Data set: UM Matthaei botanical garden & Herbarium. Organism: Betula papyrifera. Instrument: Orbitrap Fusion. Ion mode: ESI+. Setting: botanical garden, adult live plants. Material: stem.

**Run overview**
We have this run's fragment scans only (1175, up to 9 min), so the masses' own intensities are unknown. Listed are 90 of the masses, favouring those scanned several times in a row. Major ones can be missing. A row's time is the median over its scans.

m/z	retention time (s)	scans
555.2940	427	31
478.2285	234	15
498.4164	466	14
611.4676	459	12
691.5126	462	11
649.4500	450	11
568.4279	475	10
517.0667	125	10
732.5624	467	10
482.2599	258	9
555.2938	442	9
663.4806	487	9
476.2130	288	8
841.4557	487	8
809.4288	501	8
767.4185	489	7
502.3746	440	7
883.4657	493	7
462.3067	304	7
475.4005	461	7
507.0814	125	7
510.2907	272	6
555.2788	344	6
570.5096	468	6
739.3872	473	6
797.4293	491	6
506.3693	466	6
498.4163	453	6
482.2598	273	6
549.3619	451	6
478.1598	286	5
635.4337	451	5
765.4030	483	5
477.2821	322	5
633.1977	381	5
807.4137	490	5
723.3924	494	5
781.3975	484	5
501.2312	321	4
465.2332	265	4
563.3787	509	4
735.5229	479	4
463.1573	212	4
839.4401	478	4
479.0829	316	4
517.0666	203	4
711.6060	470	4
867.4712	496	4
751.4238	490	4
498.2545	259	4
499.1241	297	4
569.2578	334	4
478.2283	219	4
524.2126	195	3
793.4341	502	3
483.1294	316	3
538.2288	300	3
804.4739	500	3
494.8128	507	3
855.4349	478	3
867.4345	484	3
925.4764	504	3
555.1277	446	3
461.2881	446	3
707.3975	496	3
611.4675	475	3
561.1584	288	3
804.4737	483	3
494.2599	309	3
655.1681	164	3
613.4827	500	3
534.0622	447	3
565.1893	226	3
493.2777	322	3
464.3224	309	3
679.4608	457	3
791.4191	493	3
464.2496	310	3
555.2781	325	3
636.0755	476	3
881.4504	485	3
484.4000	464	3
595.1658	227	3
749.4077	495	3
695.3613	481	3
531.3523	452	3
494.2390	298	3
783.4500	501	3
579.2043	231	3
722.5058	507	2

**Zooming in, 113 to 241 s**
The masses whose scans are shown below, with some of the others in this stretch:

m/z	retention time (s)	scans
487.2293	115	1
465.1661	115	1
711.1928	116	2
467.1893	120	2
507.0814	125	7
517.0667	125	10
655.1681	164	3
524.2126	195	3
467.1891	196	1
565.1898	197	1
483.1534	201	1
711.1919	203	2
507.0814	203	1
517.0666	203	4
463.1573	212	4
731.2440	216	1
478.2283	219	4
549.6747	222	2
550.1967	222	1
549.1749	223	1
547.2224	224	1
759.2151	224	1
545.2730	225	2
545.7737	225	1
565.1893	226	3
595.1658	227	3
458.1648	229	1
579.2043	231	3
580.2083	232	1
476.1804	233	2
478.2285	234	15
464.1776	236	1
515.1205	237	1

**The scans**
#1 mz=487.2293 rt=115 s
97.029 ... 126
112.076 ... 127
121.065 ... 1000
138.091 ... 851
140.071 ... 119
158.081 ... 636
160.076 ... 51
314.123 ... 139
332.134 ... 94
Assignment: Formula candidates: C22H35N2O10+ 0.40. Low-mass fragments fit 138.091 C8H12NO+, 121.065 C8H9O+, 112.076 C6H10NO+, 97.029 C5H5O2+.

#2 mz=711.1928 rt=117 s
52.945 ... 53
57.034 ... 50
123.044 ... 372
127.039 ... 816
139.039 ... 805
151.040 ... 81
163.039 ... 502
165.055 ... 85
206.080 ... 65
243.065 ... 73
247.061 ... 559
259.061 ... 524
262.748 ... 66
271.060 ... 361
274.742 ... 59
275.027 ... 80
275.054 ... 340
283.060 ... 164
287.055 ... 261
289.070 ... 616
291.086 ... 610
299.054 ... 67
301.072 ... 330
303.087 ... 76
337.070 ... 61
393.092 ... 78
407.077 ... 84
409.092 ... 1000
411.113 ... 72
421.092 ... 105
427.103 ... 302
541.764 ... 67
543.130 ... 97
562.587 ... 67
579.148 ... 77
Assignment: Likely formula C35H34O16 ([M+H]+, ion C35H35O16+).
Fragment ions:
m/z 57.034 C3H5O+
m/z 123.044 C7H7O2+
m/z 127.039 C6H7O3+
m/z 139.039 C7H7O3+
m/z 151.040 C8H7O3+
m/z 163.039 C9H7O3+
m/z 165.055 C9H9O3+
m/z 243.065 C14H11O4+
m/z 247.061 C13H11O5+
m/z 259.061 C14H11O5+
m/z 271.060 C15H11O5+
m/z 275.054 C14H11O6+
m/z 283.060 C16H11O5+
m/z 287.055 C15H11O6+
m/z 289.070 C15H13O6+
m/z 291.086 C15H15O6+
m/z 299.054 C16H11O6+
m/z 301.072 C16H13O6+
m/z 303.087 C16H15O6+
m/z 337.070 C19H13O6+
m/z 407.077 C22H15O8+
m/z 409.092 C22H17O8+
m/z 411.113 C15H23O13+
m/z 421.092 C23H17O8+
m/z 427.103 C22H19O9+
m/z 543.130 C30H23O10+
m/z 579.148 C30H27O12+
Candidates for C35H34O16 [M+H]+, with the chance of each:
Oc1cc(O)c2c(c1)OC(c1ccc(O)c(O)c1)C(OC1OCC(O)C(O)C1O)C2c1c(O)cc(O)c2c1OC(c1ccc(O)c(O)c1)C(O)C2 (in silico) (0.16)
Oc1cc(O)c2c(c1)OC(c1ccc(O)c(O)c1)C(O)C2c1c(OC2OCC(O)C(O)C2O)cc(O)c2c1OC(c1ccc(O)c(O)c1)C(O)C2 (0.06)
none of these (0.78)

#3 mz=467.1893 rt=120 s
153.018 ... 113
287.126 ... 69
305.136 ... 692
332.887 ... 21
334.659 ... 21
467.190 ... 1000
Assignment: Likely formula C21H32O10 ([M+Na]+, ion C21H32NaO10+).
Fragment ions:
m/z 153.018 C7H5O4+
m/z 287.126 C15H20NaO4+
m/z 305.136 C15H22NaO5+
m/z 467.190 C21H32NaO10+ precursor

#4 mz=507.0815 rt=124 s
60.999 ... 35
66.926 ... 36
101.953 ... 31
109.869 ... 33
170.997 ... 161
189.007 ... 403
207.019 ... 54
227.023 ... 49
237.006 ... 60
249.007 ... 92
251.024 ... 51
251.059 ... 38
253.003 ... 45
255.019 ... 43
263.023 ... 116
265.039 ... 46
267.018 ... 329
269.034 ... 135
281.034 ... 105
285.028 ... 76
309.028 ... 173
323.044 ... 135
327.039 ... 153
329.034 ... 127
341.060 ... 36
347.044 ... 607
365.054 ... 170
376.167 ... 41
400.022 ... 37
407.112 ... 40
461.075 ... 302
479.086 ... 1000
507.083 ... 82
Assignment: Formula candidates: C19H25O12P2+ 0.57; C20H19N4O10S+ 0.23. Assuming C19H25O12P2+: assigned product ions: 479.086 C18H25O11P2+, 461.075 C18H23O10P2+, 365.054 C13H19O8P2+, 347.044 C13H17O7P2+, 329.034 C13H15O6P2+, 327.039 C10H17O8P2+, 323.044 C11H17O7P2+, 309.028 C10H15O7P2+, 285.028 C8H15O7P2+, 281.034 C9H15O6P2+, 269.034 C8H15O6P2+, 267.018 C8H13O6P2+, 263.023 C9H13O5P2+, 255.019 C7H13O6P2+, 253.003 C7H11O6P2+, 249.007 C8H11O5P2+, 227.023 C6H13O5P2+, 207.019 C3H13O6P2+, 189.007 C3H11O5P2+, 170.997 C3H9O4P2+. Losses from the precursor: CO to 479.086, CH2O2 to 461.075.

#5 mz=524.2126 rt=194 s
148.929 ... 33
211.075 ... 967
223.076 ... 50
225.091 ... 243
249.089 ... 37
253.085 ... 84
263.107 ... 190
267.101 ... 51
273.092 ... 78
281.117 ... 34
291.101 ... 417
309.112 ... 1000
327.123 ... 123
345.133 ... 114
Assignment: Likely formula C25H30O11 ([M+NH4]+, ion C25H34NO11+). Class: Diarylheptanoids.
Fragment ions:
m/z 211.075 C14H11O2+
m/z 223.076 C15H11O2+
m/z 225.091 C15H13O2+
m/z 253.085 C16H13O3+
m/z 263.107 C18H15O2+
m/z 267.101 C17H15O3+
m/z 273.092 C19H13O2+
m/z 327.123 C19H19O5+
m/z 345.133 C19H21O6+

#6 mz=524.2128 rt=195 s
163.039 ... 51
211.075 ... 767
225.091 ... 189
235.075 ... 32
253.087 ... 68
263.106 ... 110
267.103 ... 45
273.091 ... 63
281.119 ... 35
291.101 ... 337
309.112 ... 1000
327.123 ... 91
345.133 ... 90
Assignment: Likely formula C25H30O11 ([M+NH4]+, ion C25H34NO11+). Much of the strong signal is not assigned to this ion.

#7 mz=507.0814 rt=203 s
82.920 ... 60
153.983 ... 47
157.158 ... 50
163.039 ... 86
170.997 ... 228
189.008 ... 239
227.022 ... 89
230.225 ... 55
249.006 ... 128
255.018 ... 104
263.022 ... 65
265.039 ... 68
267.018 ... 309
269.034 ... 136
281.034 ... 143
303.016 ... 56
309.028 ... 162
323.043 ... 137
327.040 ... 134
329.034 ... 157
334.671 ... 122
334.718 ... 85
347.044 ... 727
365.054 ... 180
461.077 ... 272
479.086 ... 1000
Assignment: Formula candidates: C20H19N4O10S+ 0.20. Losses from the precursor: CO to 479.086, CH2O2 to 461.077.

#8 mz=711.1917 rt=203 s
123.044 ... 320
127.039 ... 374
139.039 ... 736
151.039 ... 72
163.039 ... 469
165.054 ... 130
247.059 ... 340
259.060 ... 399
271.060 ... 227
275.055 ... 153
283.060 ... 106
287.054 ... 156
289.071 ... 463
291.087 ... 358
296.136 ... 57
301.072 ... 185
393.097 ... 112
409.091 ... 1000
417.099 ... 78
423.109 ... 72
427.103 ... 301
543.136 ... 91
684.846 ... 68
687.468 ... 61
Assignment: Likely formula C35H34O16 ([M+H]+, ion C35H35O16+).
Fragment ions:
m/z 123.044 C7H7O2+
m/z 127.039 C6H7O3+
m/z 139.039 C7H7O3+
m/z 151.039 C8H7O3+
m/z 163.039 C9H7O3+
m/z 165.054 C9H9O3+
m/z 247.059 C13H11O5+
m/z 259.060 C14H11O5+
m/z 271.060 C15H11O5+
m/z 275.055 C14H11O6+
m/z 283.060 C16H11O5+
m/z 287.054 C15H11O6+
m/z 289.071 C15H13O6+
m/z 291.087 C15H15O6+
m/z 301.072 C16H13O6+
m/z 393.097 C22H17O7+
m/z 409.091 C22H17O8+
m/z 417.099 C24H17O7+
m/z 423.109 C23H19O8+
m/z 427.103 C22H19O9+
m/z 543.136 C23H27O15+
Candidates for C35H34O16 [M+H]+, with the chance of each:
Oc1cc(O)c2c(c1)OC(c1ccc(O)c(O)c1)C(OC1OCC(O)C(O)C1O)C2c1c(O)cc(O)c2c1OC(c1ccc(O)c(O)c1)C(O)C2 (in silico) (0.16)
Oc1cc(O)c2c(c1)OC(c1ccc(O)c(O)c1)C(O)C2c1c(OC2OCC(O)C(O)C2O)cc(O)c2c1OC(c1ccc(O)c(O)c1)C(O)C2 (0.06)
none of these (0.78)

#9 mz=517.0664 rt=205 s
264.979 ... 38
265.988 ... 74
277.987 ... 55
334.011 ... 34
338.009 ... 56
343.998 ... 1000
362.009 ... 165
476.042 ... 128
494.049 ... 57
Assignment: Formula candidates: C21H17N4O10S+ 0.08.

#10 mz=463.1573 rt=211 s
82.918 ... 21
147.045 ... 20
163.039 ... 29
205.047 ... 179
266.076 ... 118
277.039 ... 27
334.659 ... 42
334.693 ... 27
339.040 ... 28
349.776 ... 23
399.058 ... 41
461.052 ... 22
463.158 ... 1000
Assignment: Likely formula C21H28O10 ([M+Na]+, ion C21H28NaO10+).
Fragment ions:
m/z 147.045 C9H7O2+
m/z 163.039 C9H7O3+
m/z 205.047 C9H10NaO4+
m/z 266.076 C11H15NaO6+•
m/z 463.158 C21H28NaO10+ precursor
Candidates for C21H28O10 [M+Na]+, with the chance of each:
COc1cc(C(O)C(CO)Oc2c(OC)cc(C(O)C(O)CO)cc2OC)ccc1O (0.47)
none of these (0.53)

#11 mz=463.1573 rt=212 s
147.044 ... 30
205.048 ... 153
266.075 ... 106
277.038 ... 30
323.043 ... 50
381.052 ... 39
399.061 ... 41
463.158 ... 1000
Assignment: Likely formula C21H28O10 ([M+Na]+, ion C21H28NaO10+).
Fragment ions:
m/z 147.044 C9H7O2+
m/z 205.048 C9H10NaO4+
m/z 266.075 C11H15NaO6+•
m/z 463.158 C21H28NaO10+ precursor
Candidates for C21H28O10 [M+Na]+, with the chance of each:
COc1cc(C(O)C(CO)Oc2c(OC)cc(C(O)C(O)CO)cc2OC)ccc1O (0.47)
none of these (0.53)

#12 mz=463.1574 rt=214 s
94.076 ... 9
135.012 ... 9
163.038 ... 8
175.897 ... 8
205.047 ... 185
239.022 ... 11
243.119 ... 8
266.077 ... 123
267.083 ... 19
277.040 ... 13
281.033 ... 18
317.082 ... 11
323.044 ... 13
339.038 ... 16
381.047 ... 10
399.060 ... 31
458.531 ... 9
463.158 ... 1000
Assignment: Likely formula C21H28O10 ([M+Na]+, ion C21H28NaO10+).
Fragment ions:
m/z 163.038 C9H7O3+
m/z 205.047 C9H10NaO4+
m/z 266.077 C11H15NaO6+•
m/z 267.083 C11H16NaO6+
m/z 463.158 C21H28NaO10+ precursor
Candidates for C21H28O10 [M+Na]+, with the chance of each:
COc1cc(C(O)C(CO)Oc2c(OC)cc(C(O)C(O)CO)cc2OC)ccc1O (0.47)
none of these (0.53)

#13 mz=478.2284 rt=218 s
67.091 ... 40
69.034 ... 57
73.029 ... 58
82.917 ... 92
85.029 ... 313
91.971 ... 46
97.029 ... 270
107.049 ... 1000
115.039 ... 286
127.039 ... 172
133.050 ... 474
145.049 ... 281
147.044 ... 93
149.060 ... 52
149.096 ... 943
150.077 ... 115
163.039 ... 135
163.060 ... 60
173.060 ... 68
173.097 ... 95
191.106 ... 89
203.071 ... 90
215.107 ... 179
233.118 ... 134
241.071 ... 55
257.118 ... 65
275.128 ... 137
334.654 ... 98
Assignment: Likely formula C21H32O11 ([M+NH4]+, ion C21H36NO11+).
Fragment ions:
m/z 69.034 C4H5O+
m/z 73.029 C3H5O2+
m/z 85.029 C4H5O2+
m/z 97.029 C5H5O2+
m/z 107.049 C7H7O+
m/z 115.039 C5H7O3+
m/z 127.039 C6H7O3+
m/z 133.050 C5H9O4+
m/z 145.049 C6H9O4+
m/z 147.044 C9H7O2+
m/z 149.060 C9H9O2+
m/z 149.096 C10H13O+
m/z 150.077 C5H12NO4+
m/z 163.039 C9H7O3+
m/z 163.060 C6H11O5+
m/z 173.060 C11H9O2+
m/z 173.097 C12H13O+
m/z 191.106 C12H15O2+
m/z 203.071 C12H11O3+
m/z 215.107 C14H15O2+
m/z 233.118 C14H17O3+
m/z 241.071 C11H13O6+
m/z 257.118 C16H17O3+
Candidates for C21H32O11 [M+NH4]+, with the chance of each:
CC(CCc1ccc(O)cc1)OC1OC(COC2OC(CO)C(O)C2O)C(O)C(O)C1O (0.20)
CC(CCc1ccc(O)cc1)OC1OC(COC2OCC(O)(CO)C2O)C(O)C(O)C1O (0.08)
CC(CCc1ccc(O)cc1)OC1OC(COC2OCC(O)C(O)C2O)C(O)C(O)C1O (0.07)
none of these (0.65)

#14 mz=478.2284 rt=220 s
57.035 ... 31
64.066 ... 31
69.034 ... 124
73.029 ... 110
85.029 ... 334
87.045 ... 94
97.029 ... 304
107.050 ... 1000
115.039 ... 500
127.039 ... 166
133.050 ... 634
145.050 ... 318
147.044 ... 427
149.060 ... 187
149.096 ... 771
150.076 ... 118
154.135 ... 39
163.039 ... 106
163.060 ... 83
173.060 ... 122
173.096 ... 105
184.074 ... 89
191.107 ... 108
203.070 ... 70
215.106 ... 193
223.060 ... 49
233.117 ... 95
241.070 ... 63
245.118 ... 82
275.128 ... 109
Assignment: Tentatively CC(CCc1ccc(O)cc1)OC1OC(COC2OC(CO)C(O)C2O)C(O)C(O)C1O or a related isomer (C21H32O11, [M+NH4]+).
Fragment ions:
m/z 69.034 C4H5O+
m/z 73.029 C3H5O2+
m/z 85.029 C4H5O2+
m/z 87.045 C4H7O2+
m/z 97.029 C5H5O2+
m/z 107.050 C7H7O+
m/z 115.039 C5H7O3+
m/z 127.039 C6H7O3+
m/z 133.050 C5H9O4+
m/z 145.050 C6H9O4+
m/z 147.044 C9H7O2+
m/z 149.060 C9H9O2+
m/z 149.096 C10H13O+
m/z 150.076 C5H12NO4+
m/z 163.039 C9H7O3+
m/z 163.060 C6H11O5+
m/z 173.060 C11H9O2+
m/z 173.096 C12H13O+
m/z 191.107 C12H15O2+
m/z 203.070 C12H11O3+
m/z 215.106 C14H15O2+
m/z 223.060 C11H11O5+
m/z 233.117 C14H17O3+
m/z 241.070 C11H13O6+
m/z 245.118 C15H17O3+
Candidates for C21H32O11 [M+NH4]+, with the chance of each:
CC(CCc1ccc(O)cc1)OC1OC(COC2OC(CO)C(O)C2O)C(O)C(O)C1O (0.09)
CC(CCc1ccc(O)cc1)OC1OC(COC2OCC(O)C(O)C2O)C(O)C(O)C1O (0.06)
none of these (0.85)

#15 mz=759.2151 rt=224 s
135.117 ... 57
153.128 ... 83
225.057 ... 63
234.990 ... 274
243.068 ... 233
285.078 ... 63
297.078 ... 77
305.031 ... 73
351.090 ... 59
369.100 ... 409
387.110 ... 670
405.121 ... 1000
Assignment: Low-mass fragments fit 153.128 C10H17O+, 135.117 C10H15+.

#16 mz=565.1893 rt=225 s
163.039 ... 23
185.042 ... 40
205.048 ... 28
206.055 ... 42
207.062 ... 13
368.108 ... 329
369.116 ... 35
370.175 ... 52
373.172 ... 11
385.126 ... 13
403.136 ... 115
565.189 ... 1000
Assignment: Likely formula C25H34O13 ([M+Na]+, ion C25H34NaO13+).
Fragment ions:
m/z 163.039 C9H7O3+
m/z 185.042 C6H10NaO5+
m/z 205.048 C9H10NaO4+
m/z 206.055 C9H11NaO4+•
m/z 207.062 C9H12NaO4+
m/z 368.108 C15H21NaO9+•
m/z 369.116 C15H22NaO9+
m/z 370.175 C20H27NaO5+•
m/z 403.136 C19H24NaO8+
m/z 565.189 C25H34NaO13+ precursor
Candidates for C25H34O13 [M+Na]+, with the chance of each:
COc1cc(C(O)C(CO)Oc2c(O)cc(CCCO)cc2OC2OC(CO)C(O)C(O)C2O)ccc1O (0.13)
none of these (0.87)

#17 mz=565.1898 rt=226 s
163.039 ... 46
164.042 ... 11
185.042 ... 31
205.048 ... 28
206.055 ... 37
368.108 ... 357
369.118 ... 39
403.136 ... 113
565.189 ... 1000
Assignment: Likely formula C25H34O13 ([M+Na]+, ion C25H34NaO13+).
Fragment ions:
m/z 163.039 C9H7O3+
m/z 185.042 C6H10NaO5+
m/z 205.048 C9H10NaO4+
m/z 206.055 C9H11NaO4+•
m/z 368.108 C15H21NaO9+•
m/z 403.136 C19H24NaO8+
m/z 565.189 C25H34NaO13+ precursor
Candidates for C25H34O13 [M+Na]+, with the chance of each:
COc1cc(C(O)C(CO)Oc2c(O)cc(CCCO)cc2OC2OC(CO)C(O)C(O)C2O)ccc1O (0.13)
none of these (0.87)

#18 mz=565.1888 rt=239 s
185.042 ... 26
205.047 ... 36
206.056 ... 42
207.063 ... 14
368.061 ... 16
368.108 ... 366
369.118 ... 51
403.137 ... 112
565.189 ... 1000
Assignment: Likely formula C25H34O13 ([M+Na]+, ion C25H34NaO13+).
Fragment ions:
m/z 185.042 C6H10NaO5+
m/z 205.047 C9H10NaO4+
m/z 206.056 C9H11NaO4+•
m/z 368.108 C15H21NaO9+•
m/z 403.137 C19H24NaO8+
m/z 565.189 C25H34NaO13+ precursor
Candidates for C25H34O13 [M+Na]+, with the chance of each:
COc1cc(C(O)C(CO)Oc2c(O)cc(CCCO)cc2OC2OC(CO)C(O)C(O)C2O)ccc1O (0.13)
none of these (0.87)

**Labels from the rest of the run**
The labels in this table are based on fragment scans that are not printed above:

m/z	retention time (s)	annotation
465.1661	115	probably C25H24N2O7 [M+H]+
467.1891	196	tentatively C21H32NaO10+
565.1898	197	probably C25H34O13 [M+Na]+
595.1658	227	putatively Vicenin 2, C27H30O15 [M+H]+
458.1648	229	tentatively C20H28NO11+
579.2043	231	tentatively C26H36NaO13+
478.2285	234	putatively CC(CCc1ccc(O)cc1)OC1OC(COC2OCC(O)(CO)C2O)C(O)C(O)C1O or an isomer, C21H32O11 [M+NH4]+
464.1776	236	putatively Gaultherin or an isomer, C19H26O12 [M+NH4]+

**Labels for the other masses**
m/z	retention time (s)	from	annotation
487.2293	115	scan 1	unknown
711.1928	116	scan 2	probably C35H34O16 [M+H]+
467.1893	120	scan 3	probably C21H32O10 [M+Na]+
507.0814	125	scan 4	unknown
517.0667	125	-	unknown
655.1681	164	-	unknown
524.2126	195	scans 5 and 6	probably C25H30O11 [M+NH4]+
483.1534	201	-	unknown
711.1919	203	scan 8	probably C35H34O16 [M+H]+
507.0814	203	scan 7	unknown
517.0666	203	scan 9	unknown
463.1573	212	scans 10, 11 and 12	probably C21H28O10 [M+Na]+
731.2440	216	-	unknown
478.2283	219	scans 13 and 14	tentatively CC(CCc1ccc(O)cc1)OC1OC(COC2OC(CO)C(O)C2O)C(O)C(O)C1O or an isomer, C21H32O11 [M+NH4]+
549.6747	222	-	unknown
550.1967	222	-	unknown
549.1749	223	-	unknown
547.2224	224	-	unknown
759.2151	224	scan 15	unknown
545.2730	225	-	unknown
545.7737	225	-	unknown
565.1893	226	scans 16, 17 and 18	probably C25H34O13 [M+Na]+
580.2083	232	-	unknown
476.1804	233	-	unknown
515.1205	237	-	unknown